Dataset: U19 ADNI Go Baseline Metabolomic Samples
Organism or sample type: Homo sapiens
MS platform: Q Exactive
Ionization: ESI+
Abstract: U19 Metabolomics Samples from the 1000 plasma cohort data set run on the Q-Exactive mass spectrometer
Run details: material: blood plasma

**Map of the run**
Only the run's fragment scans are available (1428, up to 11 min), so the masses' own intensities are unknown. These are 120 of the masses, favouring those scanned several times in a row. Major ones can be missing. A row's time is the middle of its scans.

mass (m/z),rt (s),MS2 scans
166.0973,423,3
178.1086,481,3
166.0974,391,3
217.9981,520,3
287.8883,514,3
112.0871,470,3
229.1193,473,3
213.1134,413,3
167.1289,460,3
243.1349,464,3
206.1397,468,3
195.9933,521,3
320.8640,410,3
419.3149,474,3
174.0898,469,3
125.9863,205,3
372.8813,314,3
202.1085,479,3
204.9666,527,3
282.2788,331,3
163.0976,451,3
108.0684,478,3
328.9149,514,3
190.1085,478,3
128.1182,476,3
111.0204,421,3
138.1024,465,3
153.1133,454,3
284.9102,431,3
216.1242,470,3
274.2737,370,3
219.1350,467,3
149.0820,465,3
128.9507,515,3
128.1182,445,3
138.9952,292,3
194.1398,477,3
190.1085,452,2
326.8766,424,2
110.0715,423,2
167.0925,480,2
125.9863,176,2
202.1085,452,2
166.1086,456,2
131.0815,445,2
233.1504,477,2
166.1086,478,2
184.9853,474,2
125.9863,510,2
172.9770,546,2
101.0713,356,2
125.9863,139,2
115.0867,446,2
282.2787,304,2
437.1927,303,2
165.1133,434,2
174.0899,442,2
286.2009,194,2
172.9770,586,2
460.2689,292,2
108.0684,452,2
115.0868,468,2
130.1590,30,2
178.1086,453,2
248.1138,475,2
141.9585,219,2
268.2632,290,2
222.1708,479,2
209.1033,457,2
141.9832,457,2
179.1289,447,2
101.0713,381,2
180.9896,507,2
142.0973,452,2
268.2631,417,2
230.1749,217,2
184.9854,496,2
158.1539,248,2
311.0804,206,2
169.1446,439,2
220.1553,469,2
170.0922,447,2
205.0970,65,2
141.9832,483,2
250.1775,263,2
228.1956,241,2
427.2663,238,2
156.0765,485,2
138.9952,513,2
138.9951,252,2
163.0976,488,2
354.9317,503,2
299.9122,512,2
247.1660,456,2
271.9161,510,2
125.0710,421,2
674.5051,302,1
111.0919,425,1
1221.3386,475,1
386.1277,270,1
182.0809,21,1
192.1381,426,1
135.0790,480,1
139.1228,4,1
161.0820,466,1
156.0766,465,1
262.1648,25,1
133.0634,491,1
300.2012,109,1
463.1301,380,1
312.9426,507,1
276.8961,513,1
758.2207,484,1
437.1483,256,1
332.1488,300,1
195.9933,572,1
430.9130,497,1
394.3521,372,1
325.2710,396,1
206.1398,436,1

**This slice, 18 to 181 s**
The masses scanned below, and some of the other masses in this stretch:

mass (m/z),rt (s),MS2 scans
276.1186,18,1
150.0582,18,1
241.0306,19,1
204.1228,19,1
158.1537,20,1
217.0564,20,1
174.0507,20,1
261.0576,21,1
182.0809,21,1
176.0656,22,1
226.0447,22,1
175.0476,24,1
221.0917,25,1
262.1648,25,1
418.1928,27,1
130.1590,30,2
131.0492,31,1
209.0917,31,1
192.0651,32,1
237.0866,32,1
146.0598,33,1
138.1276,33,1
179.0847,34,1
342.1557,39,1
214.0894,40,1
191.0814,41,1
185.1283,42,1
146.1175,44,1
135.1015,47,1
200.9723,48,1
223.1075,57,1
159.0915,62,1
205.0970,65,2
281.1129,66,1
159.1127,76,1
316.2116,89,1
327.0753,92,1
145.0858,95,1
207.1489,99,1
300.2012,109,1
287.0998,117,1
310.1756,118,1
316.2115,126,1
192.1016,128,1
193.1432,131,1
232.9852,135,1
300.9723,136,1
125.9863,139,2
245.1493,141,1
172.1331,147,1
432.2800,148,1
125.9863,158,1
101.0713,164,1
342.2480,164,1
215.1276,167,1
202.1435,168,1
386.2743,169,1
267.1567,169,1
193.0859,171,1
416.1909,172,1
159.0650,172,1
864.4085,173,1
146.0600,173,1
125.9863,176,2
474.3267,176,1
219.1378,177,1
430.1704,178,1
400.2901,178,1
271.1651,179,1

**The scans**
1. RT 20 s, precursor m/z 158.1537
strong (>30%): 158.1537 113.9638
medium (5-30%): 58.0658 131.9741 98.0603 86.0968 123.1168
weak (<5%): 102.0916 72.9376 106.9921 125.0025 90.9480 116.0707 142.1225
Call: C9H20NO+; most likely C9H19NO as [M+H]+. No structure assigned.

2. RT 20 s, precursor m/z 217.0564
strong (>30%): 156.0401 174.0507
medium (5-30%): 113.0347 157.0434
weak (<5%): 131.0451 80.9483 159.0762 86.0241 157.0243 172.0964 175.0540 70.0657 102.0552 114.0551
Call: C6H9N4O5+; most likely C6H8N4O5 as [M+H]+. No structure assigned.
Peaks:
  m/z 174.0507 C5H8N3O4+ loss of HNCO
  m/z 156.0401 C5H6N3O3+ loss of CH3NO2
  m/z 131.0451 C4H7N2O3+ loss of C2H2N2O2
  m/z 113.0347 C4H5N2O2+ loss of C2H4N2O3
  m/z 86.0241 C3H4NO2+ loss of C3H5N3O3

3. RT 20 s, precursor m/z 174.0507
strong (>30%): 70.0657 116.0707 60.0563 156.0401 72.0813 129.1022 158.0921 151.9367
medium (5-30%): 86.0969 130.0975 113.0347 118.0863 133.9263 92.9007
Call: C5H8N3O4+; most likely C5H7N3O4 as [M+H]+. No structure assigned. Some main peaks are unassigned, so the spectrum may be mixed.

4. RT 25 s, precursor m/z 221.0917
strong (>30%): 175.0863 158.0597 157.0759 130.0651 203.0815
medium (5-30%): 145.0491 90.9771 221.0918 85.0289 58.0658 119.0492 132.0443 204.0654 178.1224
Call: C11H13N2O3+; most likely C11H12N2O3 as [M+H]+. No structure assigned.
Ranked candidates for C11H12N2O3 [M+H]+:
  Oxindolylalanine, NC(CC1C(=O)Nc2ccccc21)C(=O)O: 0.38
  2-amino-3-(3-hydroxyindol-3-yl)propanoic acid, NC(CC1(O)C=Nc2ccccc21)C(=O)O: 0.06
  O=CC1CC2(O)c3ccccc3NC2(O)N1: 0.04
  none of these: 0.52
Peaks:
  m/z 221.0918 C11H13N2O3+ (precursor)
  m/z 204.0654 C11H10NO3+ loss of NH3
  m/z 203.0815 C11H11N2O2+ loss of H2O
  m/z 175.0863 C10H11N2O+ loss of CH2O2
  m/z 158.0597 C10H8NO+ loss of CH5NO2
  m/z 157.0759 C10H9N2+ loss of CH2O2 + H2O
  m/z 132.0443 C8H6NO+ loss of C3H7NO2
  m/z 130.0651 C9H8N+ loss of C2H5NO3
  m/z 119.0492 C8H7O+ loss of C3H6N2O2
  m/z 85.0289 C4H5O2+ loss of C7H8N2O
  m/z 58.0658 C3H8N+ loss of C8H5NO3

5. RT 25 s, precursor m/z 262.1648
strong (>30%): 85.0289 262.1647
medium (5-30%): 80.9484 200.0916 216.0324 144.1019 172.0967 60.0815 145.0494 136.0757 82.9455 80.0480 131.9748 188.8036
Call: Lipid: CAR 5:0;O (C12H23NO5, [M+H]+).
Peaks:
  m/z 262.1647 C12H24NO5+ (precursor)
  m/z 200.0916 C9H14NO4+
  m/z 172.0967 C8H14NO3+ loss of C4H10O2
  m/z 145.0494 C6H9O4+ loss of C6H15NO
  m/z 144.1019 C7H14NO2+ loss of C5H10O3
  m/z 136.0757 C8H10NO+
  m/z 85.0289 C4H5O2+ loss of C8H19NO3
  m/z 60.0815 C3H10N+

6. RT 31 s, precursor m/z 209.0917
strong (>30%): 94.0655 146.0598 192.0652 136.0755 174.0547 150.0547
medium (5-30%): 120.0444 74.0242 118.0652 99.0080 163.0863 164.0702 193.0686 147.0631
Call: Level 2: Kynurenine | C10H12N2O3 | [M+H]+ | Nc1ccccc1C(=O)CC(N)C(=O)O. (Organic oxygen compounds > Organooxygen compounds).
Peaks:
  m/z 192.0652 C10H10NO3+ loss of NH3
  m/z 174.0547 C10H8NO2+ loss of H2O + NH3
  m/z 164.0702 C9H10NO2+ loss of CH3NO
  m/z 163.0863 C9H11N2O+ loss of CH2O2
  m/z 150.0547 C8H8NO2+ loss of C2H5NO
  m/z 146.0598 C9H8NO+ loss of CH5NO2
  m/z 136.0755 C8H10NO+ (piece *CC(=O)c1ccccc1N)
  m/z 120.0444 C7H6NO+ (piece *C(=O)c1ccccc1N)
  m/z 118.0652 C8H8N+ loss of C2H5NO3
  m/z 99.0080 C4H3O3+ loss of C6H10N2
  m/z 94.0655 C6H8N+ (piece *c1ccccc1N)
  m/z 74.0242 C2H4NO2+ loss of C8H9NO

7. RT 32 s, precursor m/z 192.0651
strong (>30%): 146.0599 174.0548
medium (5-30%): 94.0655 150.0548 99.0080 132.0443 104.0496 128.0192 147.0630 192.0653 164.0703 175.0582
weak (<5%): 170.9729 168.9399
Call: Elutes with scan 6, and the two masses fit one molecule, C10H12N2O3, as [M+H]+ there and [M+H-NH3]+ here. That would make the ion C10H10NO3+.
Peaks:
  m/z 192.0653 C10H10NO3+ (precursor)
  m/z 174.0548 C10H8NO2+ loss of H2O
  m/z 164.0703 C9H10NO2+ loss of CO
  m/z 150.0548 C8H8NO2+ loss of C2H2O
  m/z 146.0599 C9H8NO+ loss of CH2O2
  m/z 132.0443 C8H6NO+ loss of C2H4O2
  m/z 104.0496 C7H6N+ loss of C3H4O3
  m/z 99.0080 C4H3O3+ loss of C6H7N
  m/z 94.0655 C6H8N+ loss of C4H2O3

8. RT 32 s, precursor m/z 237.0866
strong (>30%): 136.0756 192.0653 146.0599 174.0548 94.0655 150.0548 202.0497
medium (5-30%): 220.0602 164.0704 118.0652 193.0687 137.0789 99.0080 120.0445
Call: [M+H]+, C11H12N2O4, NC(CC(=O)c1ccccc1NC=O)C(=O)O, Formylkynurenine [level 2].
Peaks:
  m/z 220.0602 C11H10NO4+ loss of NH3
  m/z 202.0497 C11H8NO3+ loss of H2O + NH3
  m/z 192.0653 C10H10NO3+ loss of CH3NO
  m/z 174.0548 C10H8NO2+ loss of CH5NO2
  m/z 164.0704 C9H10NO2+ (piece *CC(=O)c1ccccc1NC=O)
  m/z 150.0548 C8H8NO2+ (piece *C(=O)c1ccccc1NC=O)
  m/z 146.0599 C9H8NO+ loss of C2H5NO3
  m/z 136.0756 C8H10NO+ loss of C3H3NO3
  m/z 120.0445 C7H6NO+ (piece *c1ccccc1NC=O)
  m/z 118.0652 C8H8N+ loss of C3H5NO4
  m/z 99.0080 C4H3O3+ loss of C7H10N2O
  m/z 94.0655 C6H8N+ loss of C5H5NO4

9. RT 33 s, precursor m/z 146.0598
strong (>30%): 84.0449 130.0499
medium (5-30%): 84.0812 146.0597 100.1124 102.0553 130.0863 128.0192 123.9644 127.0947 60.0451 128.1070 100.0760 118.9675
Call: Composition C9H8NO+; not identified further. May be an in-source fragment. Some main peaks are unassigned, so the spectrum may be mixed.

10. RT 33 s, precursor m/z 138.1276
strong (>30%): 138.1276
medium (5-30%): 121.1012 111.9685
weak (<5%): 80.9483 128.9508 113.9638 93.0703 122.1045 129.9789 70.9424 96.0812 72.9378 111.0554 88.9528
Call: Composition C9H16N+; not identified further.
Peaks:
  m/z 138.1276 C9H16N+ (precursor)
  m/z 121.1012 C9H13+ loss of NH3
  m/z 96.0812 C6H10N+ loss of C3H6
  m/z 93.0703 C7H9+ loss of C2H7N

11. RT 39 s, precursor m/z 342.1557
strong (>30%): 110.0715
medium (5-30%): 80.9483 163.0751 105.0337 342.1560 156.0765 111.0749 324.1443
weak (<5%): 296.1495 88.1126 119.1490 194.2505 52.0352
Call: Composition C17H20N5O3+; not identified further. Likely class: Carboxylic acids and derivatives.
Peaks:
  m/z 342.1560 C17H20N5O3+ (precursor)
  m/z 163.0751 C10H11O2+ loss of C7H9N5O
  m/z 156.0765 C6H10N3O2+ loss of C11H10N2O
  m/z 110.0715 C5H8N3+
  m/z 105.0337 C7H5O+
  m/z 88.1126 C5H14N+

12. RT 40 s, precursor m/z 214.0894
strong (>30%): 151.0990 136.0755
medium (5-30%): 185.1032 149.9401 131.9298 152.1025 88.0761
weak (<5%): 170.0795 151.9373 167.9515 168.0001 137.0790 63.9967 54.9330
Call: Best ion formula, uncertain: C10H16NO2S+. The call may need more than this one scan.
Ranked candidates for C10H15NO2S [M+H]+:
  4-methoxy-3,5-dimethyl-2-(methylsulfinylmethyl)pyridine, COc1c(C)cnc(CS(C)=O)c1C: 0.11
  none of these: 0.89
Peaks:
  m/z 151.0990 C9H13NO+•
  m/z 136.0755 C8H10NO+ loss of C2H6OS
  m/z 88.0761 C4H10NO+ loss of C6H6OS

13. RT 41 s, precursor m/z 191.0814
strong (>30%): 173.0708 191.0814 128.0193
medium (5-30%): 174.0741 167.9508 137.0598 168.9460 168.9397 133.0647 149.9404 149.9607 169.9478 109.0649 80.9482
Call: C10H11N2O2+; most likely C10H10N2O2 as [M+H]+. No structure assigned.
Ranked candidates for C10H10N2O2 [M+H]+:
  Procodazole, O=C(O)CCc1nc2ccccc2[nH]1: 0.33
  4-[5-(hydroxymethyl)-1H-pyrazol-3-yl]phenol, OCc1cc(-c2ccc(O)cc2)n[nH]1: 0.05
  none of these: 0.62
Peaks:
  m/z 191.0814 C10H11N2O2+ (precursor)
  m/z 173.0708 C10H9N2O+ loss of H2O
  m/z 137.0598 C8H9O2+ loss of C2H2N2
  m/z 133.0647 C9H9O+ loss of CH2N2O
  m/z 109.0649 C7H9O+ loss of C3H2N2O

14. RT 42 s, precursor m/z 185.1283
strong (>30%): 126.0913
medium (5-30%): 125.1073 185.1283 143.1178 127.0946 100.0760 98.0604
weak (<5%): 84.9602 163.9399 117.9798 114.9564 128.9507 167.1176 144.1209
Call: Composition C9H17N2O2+; not identified further.
Peaks:
  m/z 185.1283 C9H17N2O2+ (precursor)
  m/z 143.1178 C7H15N2O+ loss of C2H2O
  m/z 126.0913 C7H12NO+ loss of C2H5NO
  m/z 125.1073 C7H13N2+ loss of C2H4O2
  m/z 100.0760 C5H10NO+ loss of C4H7NO
  m/z 98.0604 C5H8NO+ loss of C4H9NO

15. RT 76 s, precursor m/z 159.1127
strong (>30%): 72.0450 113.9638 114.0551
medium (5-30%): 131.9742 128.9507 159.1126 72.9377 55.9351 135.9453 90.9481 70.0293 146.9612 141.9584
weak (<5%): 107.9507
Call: Tentatively N,N-dimethylmorpholine-4-carboxamide, CN(C)C(=O)N1CCOCC1 (C7H14N2O2, [M+H]+).

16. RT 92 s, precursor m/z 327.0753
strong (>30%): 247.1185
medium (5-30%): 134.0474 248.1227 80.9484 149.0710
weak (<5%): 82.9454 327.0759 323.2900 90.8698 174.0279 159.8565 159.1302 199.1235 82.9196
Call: Losses from the precursor: SO3 to 247.1185. Formula candidates: C12H15N4O5S+, score 0.35.

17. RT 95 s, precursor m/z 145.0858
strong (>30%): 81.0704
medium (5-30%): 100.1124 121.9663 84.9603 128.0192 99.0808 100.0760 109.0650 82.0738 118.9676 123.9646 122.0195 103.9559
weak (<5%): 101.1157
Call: C7H13O3+; most likely C7H12O3 as [M+H]+. No structure assigned.
Peaks:
  m/z 109.0650 C7H9O+ loss of 2 H2O
  m/z 99.0808 C6H11O+ loss of CH2O2
  m/z 81.0704 C6H9+ loss of CH2O2 + H2O

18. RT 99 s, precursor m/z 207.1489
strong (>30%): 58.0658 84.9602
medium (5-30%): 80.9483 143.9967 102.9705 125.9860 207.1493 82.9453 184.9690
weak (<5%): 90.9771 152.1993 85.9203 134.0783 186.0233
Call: C12H19N2O+; most likely C12H18N2O as [M+H]+. No structure assigned. Likely class: Carboxylic acids and derivatives.
Ranked candidates for C12H18N2O [M+H]+:
  Norlidocaine, CCNCC(=O)Nc1c(C)cccc1C: 0.38
  2-(dimethylamino)-N-(2,6-dimethylphenyl)acetamide, Cc1cccc(C)c1NC(=O)CN(C)C: 0.05
  none of these: 0.57
Peaks:
  m/z 207.1493 C12H19N2O+ (precursor)
  m/z 58.0658 C3H8N+ loss of C9H11NO

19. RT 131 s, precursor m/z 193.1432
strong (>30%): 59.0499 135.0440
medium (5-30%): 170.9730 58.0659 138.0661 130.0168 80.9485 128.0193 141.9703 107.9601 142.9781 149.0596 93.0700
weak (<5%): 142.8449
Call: Composition C9H21O4+; not identified further. Another ion of the same compound would help confirm this.
Peaks:
  m/z 93.0700 C7H9+
  m/z 59.0499 C3H7O+ loss of C6H14O3

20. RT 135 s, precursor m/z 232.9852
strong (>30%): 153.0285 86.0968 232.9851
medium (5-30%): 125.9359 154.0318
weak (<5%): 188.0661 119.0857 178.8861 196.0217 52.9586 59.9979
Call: Losses from the precursor: SO3 to 153.0285.

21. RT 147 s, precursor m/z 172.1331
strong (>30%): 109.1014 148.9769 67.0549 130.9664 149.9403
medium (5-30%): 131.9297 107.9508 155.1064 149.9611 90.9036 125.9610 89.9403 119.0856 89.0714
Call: C9H18NO2+; most likely C9H14O2 as [M+NH4]+. No structure assigned. Some main peaks are unassigned, so the spectrum may be mixed.

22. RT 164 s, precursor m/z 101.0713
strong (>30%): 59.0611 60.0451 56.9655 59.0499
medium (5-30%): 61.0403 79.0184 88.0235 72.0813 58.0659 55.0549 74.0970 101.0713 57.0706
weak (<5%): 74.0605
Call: Best ion formula, uncertain: C4H9N2O+.
Peaks:
  m/z 101.0713 C4H9N2O+ (precursor)
  m/z 74.0605 C3H8NO+ loss of HCN
  m/z 60.0451 C2H6NO+ loss of C2H3N
  m/z 59.0611 C2H7N2+ loss of C2H2O
  m/z 59.0499 C3H7O+ loss of CH2N2
  m/z 58.0659 C3H8N+ loss of HNCO

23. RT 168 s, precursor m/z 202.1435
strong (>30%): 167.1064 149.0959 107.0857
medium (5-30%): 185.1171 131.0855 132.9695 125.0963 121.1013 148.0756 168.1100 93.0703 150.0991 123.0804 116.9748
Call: C10H20NO3+; most likely C10H16O3 as [M+NH4]+. No structure assigned. Likely class: Lactones.
Ranked candidates for C10H16O3 [M+NH4]+:
  7-hydroxy-2,7-dimethyl-3-oxabicyclo[4.2.1]nonan-4-one, CC1OC(=O)CC2CC1CC2(C)O: 0.09
  CC1(O)CCC2CC(=O)OC2(C)C1: 0.09
  CC(=O)CCCCC1CCC(=O)O1 (in silico): 0.09
  none of these: 0.73
Peaks:
  m/z 185.1171 C10H17O3+ loss of NH3
  m/z 167.1064 C10H15O2+ loss of H2O + NH3
  m/z 149.0959 C10H13O+ loss of 2 H2O + NH3
  m/z 131.0855 C10H11+
  m/z 125.0963 C8H13O+ loss of C2H7NO2
  m/z 123.0804 C8H11O+
  m/z 121.1013 C9H13+
  m/z 107.0857 C8H11+
  m/z 93.0703 C7H9+

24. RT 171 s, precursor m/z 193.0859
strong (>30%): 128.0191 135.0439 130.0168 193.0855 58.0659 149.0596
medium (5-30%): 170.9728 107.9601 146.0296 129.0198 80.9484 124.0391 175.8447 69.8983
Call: Best ion formula, uncertain: C11H13O3+. Some main peaks are unassigned, so the spectrum may be mixed.

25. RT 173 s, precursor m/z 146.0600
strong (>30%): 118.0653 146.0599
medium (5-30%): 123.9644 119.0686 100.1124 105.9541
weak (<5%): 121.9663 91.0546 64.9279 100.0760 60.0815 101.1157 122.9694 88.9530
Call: Composition C9H8NO+; not identified further.
Peaks:
  m/z 146.0599 C9H8NO+ (precursor)
  m/z 118.0653 C8H8N+ loss of CO
  m/z 91.0546 C7H7+ loss of C2HNO

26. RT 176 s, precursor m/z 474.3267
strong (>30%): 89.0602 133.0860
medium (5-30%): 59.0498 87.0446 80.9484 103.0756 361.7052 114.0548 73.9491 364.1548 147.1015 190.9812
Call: C21H48NO10+; most likely C21H44O10 as [M+NH4]+. No structure assigned. Likely class: Organooxygen compounds.
Ranked candidates for C21H44O10 [M+NH4]+:
  CCOCCOCCOCCOCCOCCOCCOCCOCCOCCOC: 0.12
  none of these: 0.88
Peaks:
  m/z 147.1015 C7H15O3+
  m/z 133.0860 C6H13O3+
  m/z 103.0756 C5H11O2+
  m/z 89.0602 C4H9O2+
  m/z 87.0446 C4H7O2+
  m/z 59.0498 C3H7O+

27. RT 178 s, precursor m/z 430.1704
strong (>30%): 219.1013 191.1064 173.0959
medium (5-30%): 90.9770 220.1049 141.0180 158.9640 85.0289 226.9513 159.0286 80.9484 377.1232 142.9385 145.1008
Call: C19H28NO10+; most likely C19H24O10 as [M+NH4]+. No structure assigned.
Ranked candidates for C19H24O10 [M+NH4]+:
  CC(Cc1ccc(C(C)C(=O)OC2OC(C(=O)O)C(O)C(O)C2O)cc1)C(=O)O: 0.14
  CC(Cc1ccc(C(C)C(=O)O)cc1)C(=O)OC1OC(C(=O)O)C(O)C(O)C1O (in silico): 0.04
  none of these: 0.82
Peaks:
  m/z 377.1232 C19H21O8+ loss of 2 H2O + NH3
  m/z 219.1013 C13H15O3+
  m/z 191.1064 C12H15O2+
  m/z 173.0959 C12H13O+
  m/z 159.0286 C6H7O5+
  m/z 145.1008 C11H13+
  m/z 141.0180 C6H5O4+
  m/z 85.0289 C4H5O2+

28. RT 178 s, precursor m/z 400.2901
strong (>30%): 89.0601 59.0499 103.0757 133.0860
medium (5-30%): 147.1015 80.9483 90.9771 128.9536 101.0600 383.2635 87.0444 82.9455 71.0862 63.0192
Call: C18H42NO8+; most likely C18H38O8 as [M+NH4]+. No structure assigned. Likely class: Organooxygen compounds.
Peaks:
  m/z 383.2635 C18H39O8+ loss of NH3
  m/z 147.1015 C7H15O3+
  m/z 133.0860 C6H13O3+
  m/z 103.0757 C5H11O2+
  m/z 101.0600 C5H9O2+
  m/z 89.0601 C4H9O2+
  m/z 87.0444 C4H7O2+
  m/z 71.0862 C5H11+
  m/z 59.0499 C3H7O+

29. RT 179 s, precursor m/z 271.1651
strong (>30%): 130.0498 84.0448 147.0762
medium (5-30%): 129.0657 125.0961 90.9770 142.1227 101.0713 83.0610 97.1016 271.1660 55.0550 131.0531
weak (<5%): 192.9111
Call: C13H23N2O4+; most likely C13H22N2O4 as [M+H]+. No structure assigned. Likely class: Carboxylic acids and derivatives.
Peaks:
  m/z 271.1660 C13H23N2O4+ (precursor)
  m/z 147.0762 C5H11N2O3+ loss of C8H12O
  m/z 142.1227 C8H16NO+ loss of C5H7NO3
  m/z 130.0498 C5H8NO3+ loss of C8H15NO
  m/z 129.0657 C5H9N2O2+ loss of C8H14O2
  m/z 125.0961 C8H13O+ loss of C5H10N2O3
  m/z 101.0713 C4H9N2O+ loss of C9H14O3
  m/z 97.1016 C7H13+ loss of C6H10N2O4
  m/z 84.0448 C4H6NO+ loss of C9H17NO3
  m/z 83.0610 C4H7N2+ loss of C9H16O4
  m/z 55.0550 C4H7+

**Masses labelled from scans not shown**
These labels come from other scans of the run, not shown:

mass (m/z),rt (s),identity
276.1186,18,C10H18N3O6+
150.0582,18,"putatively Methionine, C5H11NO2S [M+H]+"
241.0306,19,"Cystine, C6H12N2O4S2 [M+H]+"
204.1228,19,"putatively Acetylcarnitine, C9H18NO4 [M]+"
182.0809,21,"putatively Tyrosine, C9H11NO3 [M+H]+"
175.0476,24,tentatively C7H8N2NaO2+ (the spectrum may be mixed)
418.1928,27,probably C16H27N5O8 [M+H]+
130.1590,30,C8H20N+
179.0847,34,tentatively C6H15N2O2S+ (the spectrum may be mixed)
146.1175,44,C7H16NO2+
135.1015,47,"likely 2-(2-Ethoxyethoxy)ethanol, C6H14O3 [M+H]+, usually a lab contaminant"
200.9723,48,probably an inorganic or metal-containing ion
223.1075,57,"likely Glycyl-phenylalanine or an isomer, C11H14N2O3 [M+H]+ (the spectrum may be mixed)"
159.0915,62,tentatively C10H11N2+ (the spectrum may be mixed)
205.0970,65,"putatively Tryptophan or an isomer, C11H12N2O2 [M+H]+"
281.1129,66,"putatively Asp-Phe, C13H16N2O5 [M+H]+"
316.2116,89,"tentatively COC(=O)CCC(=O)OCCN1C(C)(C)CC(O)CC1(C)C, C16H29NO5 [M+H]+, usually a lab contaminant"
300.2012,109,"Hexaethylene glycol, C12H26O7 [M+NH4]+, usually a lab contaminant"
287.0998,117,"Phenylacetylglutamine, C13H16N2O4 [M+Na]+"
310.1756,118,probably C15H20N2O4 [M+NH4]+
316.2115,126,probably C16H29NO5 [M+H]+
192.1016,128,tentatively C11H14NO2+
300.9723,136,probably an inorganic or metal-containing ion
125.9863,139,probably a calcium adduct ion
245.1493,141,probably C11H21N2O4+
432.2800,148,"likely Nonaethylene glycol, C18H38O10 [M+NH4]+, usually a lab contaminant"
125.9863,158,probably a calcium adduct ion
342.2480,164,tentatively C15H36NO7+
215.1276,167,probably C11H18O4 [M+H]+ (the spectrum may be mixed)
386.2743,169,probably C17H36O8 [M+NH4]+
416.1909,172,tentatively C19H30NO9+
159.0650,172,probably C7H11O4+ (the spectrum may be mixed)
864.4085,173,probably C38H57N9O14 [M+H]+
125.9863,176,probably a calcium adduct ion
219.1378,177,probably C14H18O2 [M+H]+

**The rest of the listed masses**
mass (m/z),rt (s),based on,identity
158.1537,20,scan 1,probably C9H19NO [M+H]+
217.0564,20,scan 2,probably C6H8N4O5 [M+H]+
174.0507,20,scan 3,probably C5H7N3O4 [M+H]+ (the spectrum may be mixed)
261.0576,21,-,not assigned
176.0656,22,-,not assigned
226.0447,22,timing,probably [M+2Na-H]+ of the molecule that gives 182.0809 (putatively Tyrosine)
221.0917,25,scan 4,probably C11H12N2O3 [M+H]+
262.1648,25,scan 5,"CAR 5:0;O, C12H23NO5 [M+H]+"
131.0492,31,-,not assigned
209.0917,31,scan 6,"putatively Kynurenine, C10H12N2O3 [M+H]+"
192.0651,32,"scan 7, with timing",probably [M+H-NH3]+ of the molecule that gives 209.0917 (putatively Kynurenine)
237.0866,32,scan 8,"putatively Formylkynurenine, C11H12N2O4 [M+H]+"
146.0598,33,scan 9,probably C9H8NO+ (the spectrum may be mixed)
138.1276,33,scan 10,C9H16N+
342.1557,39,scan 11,C17H20N5O3+
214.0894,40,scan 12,tentatively C10H16NO2S+
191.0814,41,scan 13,probably C10H10N2O2 [M+H]+
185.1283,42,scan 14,C9H17N2O2+
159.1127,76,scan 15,"tentatively N,N-dimethylmorpholine-4-carboxamide, C7H14N2O2 [M+H]+"
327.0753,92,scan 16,not assigned
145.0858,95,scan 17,probably C7H12O3 [M+H]+
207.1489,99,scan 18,probably C12H18N2O [M+H]+
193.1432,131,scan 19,probably C9H21O4+
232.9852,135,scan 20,not assigned
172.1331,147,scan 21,probably C9H14O2 [M+NH4]+ (the spectrum may be mixed)
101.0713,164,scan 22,tentatively C4H9N2O+
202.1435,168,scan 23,probably C10H16O3 [M+NH4]+
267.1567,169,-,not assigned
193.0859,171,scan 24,tentatively C11H13O3+ (the spectrum may be mixed)
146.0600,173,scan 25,C9H8NO+
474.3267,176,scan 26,probably C21H44O10 [M+NH4]+
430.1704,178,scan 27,probably C19H24O10 [M+NH4]+
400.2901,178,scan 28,probably C18H38O8 [M+NH4]+
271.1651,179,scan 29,probably C13H22N2O4 [M+H]+

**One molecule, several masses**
- At 21 s, 2 masses probably come from one molecule, putatively Tyrosine (C9H11NO3): 182.0809 [M+H]+ and 226.0447 [M+2Na-H]+.
- At 31 s, 2 masses probably come from one molecule, putatively Kynurenine (C10H12N2O3): 209.0917 [M+H]+ and 192.0651 [M+H-NH3]+.